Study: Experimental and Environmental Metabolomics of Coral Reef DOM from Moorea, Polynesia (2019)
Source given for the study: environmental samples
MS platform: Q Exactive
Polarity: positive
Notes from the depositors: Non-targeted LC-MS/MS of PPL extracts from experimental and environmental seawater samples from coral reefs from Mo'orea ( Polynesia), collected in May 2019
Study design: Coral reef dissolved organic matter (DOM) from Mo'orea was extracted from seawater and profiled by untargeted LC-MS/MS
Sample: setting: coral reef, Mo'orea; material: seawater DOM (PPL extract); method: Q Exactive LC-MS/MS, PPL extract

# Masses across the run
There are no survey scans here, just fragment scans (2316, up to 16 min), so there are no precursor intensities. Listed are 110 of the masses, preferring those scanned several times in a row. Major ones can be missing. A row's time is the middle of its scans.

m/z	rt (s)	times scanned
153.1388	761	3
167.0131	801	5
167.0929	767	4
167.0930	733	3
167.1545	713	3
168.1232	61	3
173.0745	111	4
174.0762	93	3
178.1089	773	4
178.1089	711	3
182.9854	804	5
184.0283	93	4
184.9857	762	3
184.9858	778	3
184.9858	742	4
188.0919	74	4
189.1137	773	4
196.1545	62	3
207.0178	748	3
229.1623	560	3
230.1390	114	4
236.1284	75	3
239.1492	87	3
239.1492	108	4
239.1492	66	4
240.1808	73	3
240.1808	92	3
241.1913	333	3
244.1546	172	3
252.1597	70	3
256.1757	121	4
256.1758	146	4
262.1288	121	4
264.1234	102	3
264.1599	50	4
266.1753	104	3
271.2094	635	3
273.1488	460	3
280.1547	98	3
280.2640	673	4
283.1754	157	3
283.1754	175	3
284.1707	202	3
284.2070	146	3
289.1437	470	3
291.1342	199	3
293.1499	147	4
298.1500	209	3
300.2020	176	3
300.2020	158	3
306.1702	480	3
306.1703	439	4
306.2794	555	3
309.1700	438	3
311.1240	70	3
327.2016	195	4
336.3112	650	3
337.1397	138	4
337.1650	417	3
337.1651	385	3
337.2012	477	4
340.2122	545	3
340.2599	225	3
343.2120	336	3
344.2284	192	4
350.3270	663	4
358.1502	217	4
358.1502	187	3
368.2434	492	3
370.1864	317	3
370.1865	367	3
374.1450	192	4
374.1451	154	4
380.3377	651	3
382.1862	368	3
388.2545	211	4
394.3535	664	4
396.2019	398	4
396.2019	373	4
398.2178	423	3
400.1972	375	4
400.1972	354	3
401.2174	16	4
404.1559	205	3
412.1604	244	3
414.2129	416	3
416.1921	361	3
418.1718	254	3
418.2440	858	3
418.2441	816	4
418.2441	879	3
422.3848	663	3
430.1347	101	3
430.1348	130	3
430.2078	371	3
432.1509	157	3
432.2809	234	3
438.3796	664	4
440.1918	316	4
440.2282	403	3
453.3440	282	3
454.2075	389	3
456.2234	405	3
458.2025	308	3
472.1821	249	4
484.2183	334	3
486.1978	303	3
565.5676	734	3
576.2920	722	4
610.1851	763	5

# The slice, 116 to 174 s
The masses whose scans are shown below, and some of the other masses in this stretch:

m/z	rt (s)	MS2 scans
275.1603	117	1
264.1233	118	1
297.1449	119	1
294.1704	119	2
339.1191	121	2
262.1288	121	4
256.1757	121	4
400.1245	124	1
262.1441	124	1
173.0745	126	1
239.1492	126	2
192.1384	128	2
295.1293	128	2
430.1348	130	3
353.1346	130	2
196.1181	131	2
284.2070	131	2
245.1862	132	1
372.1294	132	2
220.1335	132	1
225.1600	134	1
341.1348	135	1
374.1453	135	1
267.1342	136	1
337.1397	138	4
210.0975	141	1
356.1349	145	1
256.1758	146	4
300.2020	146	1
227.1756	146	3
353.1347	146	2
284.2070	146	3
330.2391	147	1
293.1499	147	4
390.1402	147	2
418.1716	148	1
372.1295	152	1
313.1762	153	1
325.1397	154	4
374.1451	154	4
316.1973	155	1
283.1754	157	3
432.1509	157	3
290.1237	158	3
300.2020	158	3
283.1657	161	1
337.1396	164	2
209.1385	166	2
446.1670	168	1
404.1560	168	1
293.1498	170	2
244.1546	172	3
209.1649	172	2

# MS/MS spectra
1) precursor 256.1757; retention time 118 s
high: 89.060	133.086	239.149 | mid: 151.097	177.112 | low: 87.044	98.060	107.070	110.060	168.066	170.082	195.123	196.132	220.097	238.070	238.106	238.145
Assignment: [M+NH4]+ of C10H22O6: pentaethylene glycol, OCCOCCOCCOCCOCCO.
Chance of each structure for C10H22O6 [M+NH4]+:
  pentaethylene glycol, OCCOCCOCCOCCOCCO, p=91%
  not listed, p=9%
Peak formulas, by exact mass:
  m/z 89.060 C4H9O2+ (*CCOCCO)
  m/z 133.086 C6H13O3+ (*CCOCCOCCO)
  m/z 151.097 C6H15O4+ (*OCCOCCOCCO)
  m/z 177.112 C8H17O4+ (*CCOCCOCCOCCO)
  m/z 195.123 C8H19O5+ (*OCCOCCOCCOCCO)
  m/z 239.149 C10H23O6+

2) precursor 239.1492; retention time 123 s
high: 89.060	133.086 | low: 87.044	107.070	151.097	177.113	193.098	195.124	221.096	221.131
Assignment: Elutes with scan 1, and together they fit one molecule, C10H22O6, as [M+NH4]+ there and [M+H]+ here. So this ion is probably C10H23O6+.
Peak formulas, by exact mass:
  m/z 89.060 C4H9O2+
  m/z 133.086 C6H13O3+
  m/z 177.113 C8H17O4+

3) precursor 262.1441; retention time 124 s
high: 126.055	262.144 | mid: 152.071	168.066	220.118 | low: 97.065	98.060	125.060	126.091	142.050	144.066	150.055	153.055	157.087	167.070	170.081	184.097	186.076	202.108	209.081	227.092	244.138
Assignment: Ion formula C15H20NO3+; adduct and structure open.
Peak formulas, by exact mass:
  m/z 97.065 C6H9O+
  m/z 98.060 C5H8NO+
  m/z 125.060 C7H9O2+
  m/z 126.055 C6H8NO2+
  m/z 126.091 C7H12NO+
  m/z 142.050 C6H8NO3+
  m/z 144.066 C6H10NO3+
  m/z 150.055 C8H8NO2+
  m/z 152.071 C8H10NO2+
  m/z 153.055 C8H9O3+
  m/z 157.087 C8H13O3+
  m/z 167.070 C9H11O3+
  m/z 168.066 C8H10NO3+
  m/z 170.081 C8H12NO3+
  m/z 184.097 C9H14NO3+
  m/z 262.144 C15H20NO3+ precursor

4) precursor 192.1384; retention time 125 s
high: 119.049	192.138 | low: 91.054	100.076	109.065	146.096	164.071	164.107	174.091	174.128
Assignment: Ion formula C12H18NO+; adduct and structure open. Likely class: Benzene and substituted derivatives.
Peak formulas, by exact mass:
  m/z 100.076 C5H10NO+
  m/z 119.049 C8H7O+
  m/z 192.138 C12H18NO+ precursor

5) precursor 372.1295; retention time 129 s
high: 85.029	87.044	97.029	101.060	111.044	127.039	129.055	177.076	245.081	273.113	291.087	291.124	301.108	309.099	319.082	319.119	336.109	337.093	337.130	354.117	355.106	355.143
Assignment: Ion formula C16H22NO9+; adduct and structure open.
Peak formulas, by exact mass:
  m/z 85.029 C4H5O2+
  m/z 87.044 C4H7O2+
  m/z 97.029 C5H5O2+
  m/z 101.060 C5H9O2+
  m/z 111.044 C6H7O2+
  m/z 127.039 C6H7O3+
  m/z 129.055 C6H9O3+
  m/z 177.076 C7H13O5+
  m/z 245.081 C14H13O4+
  m/z 291.087 C15H15O6+
  m/z 319.082 C16H15O7+
  m/z 336.109 C16H18NO7+
  m/z 337.093 C16H17O8+

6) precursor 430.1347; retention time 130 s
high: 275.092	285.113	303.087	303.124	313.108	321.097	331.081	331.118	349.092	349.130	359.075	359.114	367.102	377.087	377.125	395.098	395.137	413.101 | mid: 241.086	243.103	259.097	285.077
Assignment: C18H24NO11+; most likely C18H20O11 as [M+NH4]+. No structure assigned.
Peak formulas, by exact mass:
  m/z 241.086 C15H13O3+
  m/z 243.103 C15H15O3+
  m/z 259.097 C15H15O4+
  m/z 275.092 C15H15O5+
  m/z 285.077 C16H13O5+
  m/z 285.113 C17H17O4+
  m/z 303.087 C16H15O6+
  m/z 303.124 C17H19O5+
  m/z 321.097 C16H17O7+
  m/z 331.081 C17H15O7+
  m/z 349.092 C17H17O8+
  m/z 367.102 C17H19O9+
  m/z 377.087 C18H17O9+
  m/z 395.098 C18H19O10+

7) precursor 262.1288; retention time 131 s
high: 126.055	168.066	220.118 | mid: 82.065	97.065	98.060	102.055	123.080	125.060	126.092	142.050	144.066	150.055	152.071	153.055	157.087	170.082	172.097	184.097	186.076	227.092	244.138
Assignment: Ion formula C11H20NO6+; adduct and structure open.
Peak formulas, by exact mass:
  m/z 82.065 C5H8N+
  m/z 97.065 C6H9O+
  m/z 98.060 C5H8NO+
  m/z 102.055 C4H8NO2+
  m/z 123.080 C8H11O+
  m/z 125.060 C7H9O2+
  m/z 126.055 C6H8NO2+
  m/z 126.092 C7H12NO+
  m/z 142.050 C6H8NO3+
  m/z 144.066 C6H10NO3+
  m/z 150.055 C8H8NO2+
  m/z 152.071 C8H10NO2+
  m/z 153.055 C8H9O3+
  m/z 157.087 C8H13O3+
  m/z 168.066 C8H10NO3+
  m/z 170.082 C8H12NO3+
  m/z 172.097 C8H14NO3+
  m/z 184.097 C9H14NO3+
  m/z 186.076 C8H12NO4+
  m/z 220.118 C9H18NO5+
  m/z 227.092 C11H15O5+

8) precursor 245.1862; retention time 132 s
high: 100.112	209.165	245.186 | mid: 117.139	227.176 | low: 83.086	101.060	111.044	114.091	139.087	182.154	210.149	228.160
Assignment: C12H25N2O3+; most likely C12H24N2O3 as [M+H]+. No structure assigned.
Chance of each structure for C12H24N2O3 [M+H]+:
  6-(6-aminohexylamino)-6-oxohexanoic acid, NCCCCCCNC(=O)CCCCC(=O)O (in silico), p=22%
  not listed, p=78%
Peak formulas, by exact mass:
  m/z 83.086 C6H11+
  m/z 100.112 C6H14N+
  m/z 117.139 C6H17N2+
  m/z 209.165 C12H21N2O+
  m/z 210.149 C12H20NO2+
  m/z 227.176 C12H23N2O2+
  m/z 245.186 C12H25N2O3+ precursor

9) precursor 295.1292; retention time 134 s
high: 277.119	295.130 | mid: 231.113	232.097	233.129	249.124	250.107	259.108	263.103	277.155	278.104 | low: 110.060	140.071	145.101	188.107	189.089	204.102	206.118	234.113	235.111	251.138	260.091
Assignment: Ion formula C14H19N2O5+; adduct and structure open.
Peak formulas, by exact mass:
  m/z 110.060 C6H8NO+
  m/z 140.071 C7H10NO2+
  m/z 145.101 C11H13+
  m/z 188.107 C12H14NO+
  m/z 204.102 C12H14NO2+
  m/z 206.118 C12H16NO2+
  m/z 231.113 C13H15N2O2+
  m/z 232.097 C13H14NO3+
  m/z 233.129 C13H17N2O2+
  m/z 234.113 C13H16NO3+
  m/z 249.124 C13H17N2O3+
  m/z 259.108 C14H15N2O3+
  m/z 260.091 C14H14NO4+
  m/z 263.103 C13H15N2O4+
  m/z 277.119 C14H17N2O4+
  m/z 295.130 C14H19N2O5+ precursor

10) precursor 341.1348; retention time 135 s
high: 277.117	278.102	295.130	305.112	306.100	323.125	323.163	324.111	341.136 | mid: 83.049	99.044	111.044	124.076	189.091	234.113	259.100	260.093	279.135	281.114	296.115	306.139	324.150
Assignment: Ion formula C15H21N2O7+; adduct and structure open.
Peak formulas, by exact mass:
  m/z 83.049 C5H7O+
  m/z 99.044 C5H7O2+
  m/z 111.044 C6H7O2+
  m/z 124.076 C7H10NO+
  m/z 189.091 C12H13O2+
  m/z 234.113 C13H16NO3+
  m/z 260.093 C14H14NO4+
  m/z 278.102 C14H16NO5+
  m/z 279.135 C14H19N2O4+
  m/z 281.114 C13H17N2O5+
  m/z 295.130 C14H19N2O5+
  m/z 323.125 C15H19N2O6+
  m/z 341.136 C15H21N2O7+ precursor

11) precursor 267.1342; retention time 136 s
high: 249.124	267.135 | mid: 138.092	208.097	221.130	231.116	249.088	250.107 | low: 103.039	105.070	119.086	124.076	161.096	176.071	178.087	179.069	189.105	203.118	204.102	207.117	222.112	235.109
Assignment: Ion formula C13H19N2O4+; adduct and structure open.
Peak formulas, by exact mass:
  m/z 103.039 C4H7O3+
  m/z 105.070 C8H9+
  m/z 119.086 C9H11+
  m/z 124.076 C7H10NO+
  m/z 138.092 C8H12NO+
  m/z 161.096 C11H13O+
  m/z 176.071 C10H10NO2+
  m/z 178.087 C10H12NO2+
  m/z 203.118 C12H15N2O+
  m/z 204.102 C12H14NO2+
  m/z 208.097 C11H14NO3+
  m/z 249.124 C13H17N2O3+
  m/z 250.107 C13H16NO4+
  m/z 267.135 C13H19N2O4+ precursor

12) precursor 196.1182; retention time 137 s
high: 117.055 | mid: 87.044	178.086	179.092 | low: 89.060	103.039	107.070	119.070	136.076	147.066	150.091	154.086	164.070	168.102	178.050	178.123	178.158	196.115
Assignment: C7H18NO5+; most likely C7H14O5 as [M+NH4]+. No structure assigned.
Chance of each structure for C7H14O5 [M+NH4]+:
  2-(2-hydroxyethoxy)ethyl 2-methoxyacetate, COCC(=O)OCCOCCO, p=11%
  methyl 2-[2-(2-hydroxyethoxy)ethoxy]acetate, COC(=O)COCCOCCO, p=5%
  not listed, p=84%
Peak formulas, by exact mass:
  m/z 87.044 C4H7O2+
  m/z 89.060 C4H9O2+
  m/z 107.070 C4H11O3+
  m/z 117.055 C5H9O3+
  m/z 179.092 C7H15O5+

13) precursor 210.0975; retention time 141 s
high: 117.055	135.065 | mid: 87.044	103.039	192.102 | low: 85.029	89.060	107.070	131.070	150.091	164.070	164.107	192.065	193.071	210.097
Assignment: C7H16NO6+; most likely C7H12O6 as [M+NH4]+. No structure assigned.
Peak formulas, by exact mass:
  m/z 87.044 C4H7O2+
  m/z 103.039 C4H7O3+
  m/z 117.055 C5H9O3+
  m/z 135.065 C5H11O4+
  m/z 193.071 C7H13O6+
  m/z 210.097 C7H16NO6+ precursor

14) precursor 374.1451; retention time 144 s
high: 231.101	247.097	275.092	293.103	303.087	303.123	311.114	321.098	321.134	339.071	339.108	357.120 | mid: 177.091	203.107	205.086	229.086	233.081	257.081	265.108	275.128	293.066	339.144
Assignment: C16H24NO9+; most likely C16H20O9 as [M+NH4]+. No structure assigned.
Peak formulas, by exact mass:
  m/z 177.091 C11H13O2+
  m/z 203.107 C13H15O2+
  m/z 205.086 C12H13O3+
  m/z 229.086 C14H13O3+
  m/z 231.101 C14H15O3+
  m/z 233.081 C13H13O4+
  m/z 247.097 C14H15O4+
  m/z 257.081 C15H13O4+
  m/z 265.108 C14H17O5+
  m/z 275.092 C15H15O5+
  m/z 293.066 C14H13O7+
  m/z 293.103 C15H17O6+
  m/z 303.087 C16H15O6+
  m/z 311.114 C15H19O7+
  m/z 321.098 C16H17O7+
  m/z 339.108 C16H19O8+
  m/z 357.120 C16H21O9+

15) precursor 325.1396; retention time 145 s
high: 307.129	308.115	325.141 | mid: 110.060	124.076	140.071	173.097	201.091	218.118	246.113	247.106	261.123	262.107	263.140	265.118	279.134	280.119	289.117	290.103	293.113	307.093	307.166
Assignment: Ion formula C15H21N2O6+; adduct and structure open.
Peak formulas, by exact mass:
  m/z 110.060 C6H8NO+
  m/z 124.076 C7H10NO+
  m/z 140.071 C7H10NO2+
  m/z 173.097 C12H13O+
  m/z 201.091 C13H13O2+
  m/z 218.118 C13H16NO2+
  m/z 246.113 C14H16NO3+
  m/z 262.107 C14H16NO4+
  m/z 263.140 C14H19N2O3+
  m/z 279.134 C14H19N2O4+
  m/z 280.119 C14H18NO5+
  m/z 290.103 C15H16NO5+
  m/z 293.113 C14H17N2O5+
  m/z 307.129 C15H19N2O5+
  m/z 325.141 C15H21N2O6+ precursor

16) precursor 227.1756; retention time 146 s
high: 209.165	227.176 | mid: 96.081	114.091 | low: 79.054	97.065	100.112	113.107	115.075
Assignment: Ion formula C12H23N2O2+; adduct and structure open.
Peak formulas, by exact mass:
  m/z 79.054 C6H7+
  m/z 96.081 C6H10N+
  m/z 100.112 C6H14N+
  m/z 113.107 C6H13N2+
  m/z 114.091 C6H12NO+
  m/z 115.075 C6H11O2+
  m/z 209.165 C12H21N2O+
  m/z 227.176 C12H23N2O2+ precursor

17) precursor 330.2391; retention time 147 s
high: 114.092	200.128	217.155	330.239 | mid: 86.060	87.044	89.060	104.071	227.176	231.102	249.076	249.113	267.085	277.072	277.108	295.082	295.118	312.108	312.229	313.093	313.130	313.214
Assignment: C16H32N3O4+; most likely C16H31N3O4 as [M+H]+. No structure assigned.
Chance of each structure for C16H31N3O4 [M+H]+:
  NCCCCCC(=O)NCCCCCC(=O)NCCCC(=O)O (in silico), p=10%
  not listed, p=90%
Peak formulas, by exact mass:
  m/z 86.060 C4H8NO+
  m/z 87.044 C4H7O2+
  m/z 104.071 C4H10NO2+
  m/z 114.092 C6H12NO+
  m/z 200.128 C10H18NO3+
  m/z 217.155 C10H21N2O3+
  m/z 227.176 C12H23N2O2+
  m/z 312.229 C16H30N3O3+
  m/z 330.239 C16H32N3O4+ precursor

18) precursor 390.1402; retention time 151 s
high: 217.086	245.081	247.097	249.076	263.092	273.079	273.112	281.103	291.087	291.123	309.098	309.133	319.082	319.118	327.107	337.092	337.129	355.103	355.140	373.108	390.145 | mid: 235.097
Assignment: C16H24NO10+; most likely C16H20O10 as [M+NH4]+. No structure assigned.
Peak formulas, by exact mass:
  m/z 217.086 C13H13O3+
  m/z 235.097 C13H15O4+
  m/z 245.081 C14H13O4+
  m/z 247.097 C14H15O4+
  m/z 249.076 C13H13O5+
  m/z 263.092 C14H15O5+
  m/z 281.103 C14H17O6+
  m/z 291.087 C15H15O6+
  m/z 309.098 C15H17O7+
  m/z 319.082 C16H15O7+
  m/z 327.107 C15H19O8+
  m/z 337.092 C16H17O8+
  m/z 355.103 C16H19O9+

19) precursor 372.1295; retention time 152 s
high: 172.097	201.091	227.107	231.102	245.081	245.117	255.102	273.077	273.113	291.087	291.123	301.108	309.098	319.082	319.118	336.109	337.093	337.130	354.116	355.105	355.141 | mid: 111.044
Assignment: Ion formula C16H22NO9+; adduct and structure open.
Peak formulas, by exact mass:
  m/z 111.044 C6H7O2+
  m/z 172.097 C8H14NO3+
  m/z 201.091 C13H13O2+
  m/z 227.107 C15H15O2+
  m/z 231.102 C14H15O3+
  m/z 245.081 C14H13O4+
  m/z 245.117 C15H17O3+
  m/z 273.077 C15H13O5+
  m/z 291.087 C15H15O6+
  m/z 309.098 C15H17O7+
  m/z 319.082 C16H15O7+
  m/z 336.109 C16H18NO7+
  m/z 337.093 C16H17O8+

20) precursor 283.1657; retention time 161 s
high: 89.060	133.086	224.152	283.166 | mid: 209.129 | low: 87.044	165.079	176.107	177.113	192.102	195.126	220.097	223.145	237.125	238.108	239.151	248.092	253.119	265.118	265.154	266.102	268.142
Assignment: Ion formula probably C14H23N2O4+. This ion alone may not settle the call.
Peak formulas, by exact mass:
  m/z 209.129 C11H17N2O2+
  m/z 224.152 C12H20N2O2+•
  m/z 253.119 C12H17N2O4+
  m/z 283.166 C14H23N2O4+ precursor

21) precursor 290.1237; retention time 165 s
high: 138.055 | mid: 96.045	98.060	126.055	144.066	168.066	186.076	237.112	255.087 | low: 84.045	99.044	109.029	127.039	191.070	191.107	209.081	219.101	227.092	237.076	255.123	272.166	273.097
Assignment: Ion formula C12H20NO7+; adduct and structure open. Likely class: Organooxygen compounds.
Peak formulas, by exact mass:
  m/z 96.045 C5H6NO+
  m/z 98.060 C5H8NO+
  m/z 126.055 C6H8NO2+
  m/z 138.055 C7H8NO2+
  m/z 144.066 C6H10NO3+
  m/z 168.066 C8H10NO3+
  m/z 186.076 C8H12NO4+
  m/z 237.076 C12H13O5+
  m/z 255.087 C12H15O6+

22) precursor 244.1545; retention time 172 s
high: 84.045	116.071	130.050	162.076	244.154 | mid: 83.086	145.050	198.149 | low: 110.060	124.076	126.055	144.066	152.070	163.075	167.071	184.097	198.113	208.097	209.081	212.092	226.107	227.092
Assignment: Ion formula C12H22NO4+; adduct and structure open.
Peak formulas, by exact mass:
  m/z 83.086 C6H11+
  m/z 84.045 C4H6NO+
  m/z 116.071 C5H10NO2+
  m/z 124.076 C7H10NO+
  m/z 126.055 C6H8NO2+
  m/z 130.050 C5H8NO3+
  m/z 145.050 C6H9O4+
  m/z 162.076 C6H12NO4+
  m/z 167.071 C9H11O3+
  m/z 184.097 C9H14NO3+
  m/z 198.113 C10H16NO3+
  m/z 198.149 C11H20NO2+
  m/z 244.154 C12H22NO4+ precursor

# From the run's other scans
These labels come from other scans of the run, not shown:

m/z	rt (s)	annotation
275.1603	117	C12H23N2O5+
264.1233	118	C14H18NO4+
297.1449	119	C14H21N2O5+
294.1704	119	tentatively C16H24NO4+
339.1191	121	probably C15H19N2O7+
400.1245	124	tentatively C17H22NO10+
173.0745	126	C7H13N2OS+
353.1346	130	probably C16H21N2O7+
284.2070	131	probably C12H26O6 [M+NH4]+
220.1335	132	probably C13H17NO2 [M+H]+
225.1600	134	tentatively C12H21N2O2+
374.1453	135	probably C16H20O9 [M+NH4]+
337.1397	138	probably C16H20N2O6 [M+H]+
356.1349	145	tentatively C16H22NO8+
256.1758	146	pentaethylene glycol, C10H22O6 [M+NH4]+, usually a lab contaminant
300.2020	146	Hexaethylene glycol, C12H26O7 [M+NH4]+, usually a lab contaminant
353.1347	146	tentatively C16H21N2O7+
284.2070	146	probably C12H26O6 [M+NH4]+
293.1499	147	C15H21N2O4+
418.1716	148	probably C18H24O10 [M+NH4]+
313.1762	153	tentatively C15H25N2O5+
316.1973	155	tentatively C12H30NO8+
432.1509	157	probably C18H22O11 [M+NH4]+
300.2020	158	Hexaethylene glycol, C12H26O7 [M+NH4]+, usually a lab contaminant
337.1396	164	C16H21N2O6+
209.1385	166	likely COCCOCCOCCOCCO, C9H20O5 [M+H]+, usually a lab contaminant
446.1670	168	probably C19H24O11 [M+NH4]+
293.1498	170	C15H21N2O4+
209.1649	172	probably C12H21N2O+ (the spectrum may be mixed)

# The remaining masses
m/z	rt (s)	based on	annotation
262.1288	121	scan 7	C11H20NO6+
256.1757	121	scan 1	pentaethylene glycol, C10H22O6 [M+NH4]+, usually a lab contaminant
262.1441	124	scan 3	C15H20NO3+
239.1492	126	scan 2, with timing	probably [M+H]+ of the molecule that gives 256.1757 (pentaethylene glycol), usually a lab contaminant
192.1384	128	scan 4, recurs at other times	C12H18NO+ (perhaps background, or a peak's tail)
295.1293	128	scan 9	C14H19N2O5+
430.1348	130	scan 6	probably C18H20O11 [M+NH4]+
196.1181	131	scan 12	probably C7H14O5 [M+NH4]+
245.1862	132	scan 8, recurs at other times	probably C12H24N2O3 [M+H]+ (perhaps background, or a peak's tail)
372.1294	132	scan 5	C16H22NO9+
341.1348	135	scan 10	C15H21N2O7+
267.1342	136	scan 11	C13H19N2O4+
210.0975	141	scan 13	probably C7H12O6 [M+NH4]+
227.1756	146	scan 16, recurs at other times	C12H23N2O2+ (perhaps background, or a peak's tail)
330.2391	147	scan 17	probably C16H31N3O4 [M+H]+
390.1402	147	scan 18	probably C16H20O10 [M+NH4]+
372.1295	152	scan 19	C16H22NO9+
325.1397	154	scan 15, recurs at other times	C15H21N2O6+ (perhaps background, or a peak's tail)
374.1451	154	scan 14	probably C16H20O9 [M+NH4]+
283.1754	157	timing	probably [M+H]+ of the molecule that gives 300.2020 (Hexaethylene glycol), usually a lab contaminant
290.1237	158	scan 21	C12H20NO7+
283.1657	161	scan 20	tentatively C14H23N2O4+
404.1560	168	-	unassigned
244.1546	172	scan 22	C12H22NO4+

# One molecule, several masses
- At 121 s, 2 masses probably come from one molecule, pentaethylene glycol (C10H22O6), usually a lab contaminant: 256.1757 [M+NH4]+ and 239.1492 [M+H]+.
- At 158 s, 2 masses probably come from one molecule, Hexaethylene glycol (C12H26O7), usually a lab contaminant: 300.2020 [M+NH4]+ and 283.1754 [M+H]+.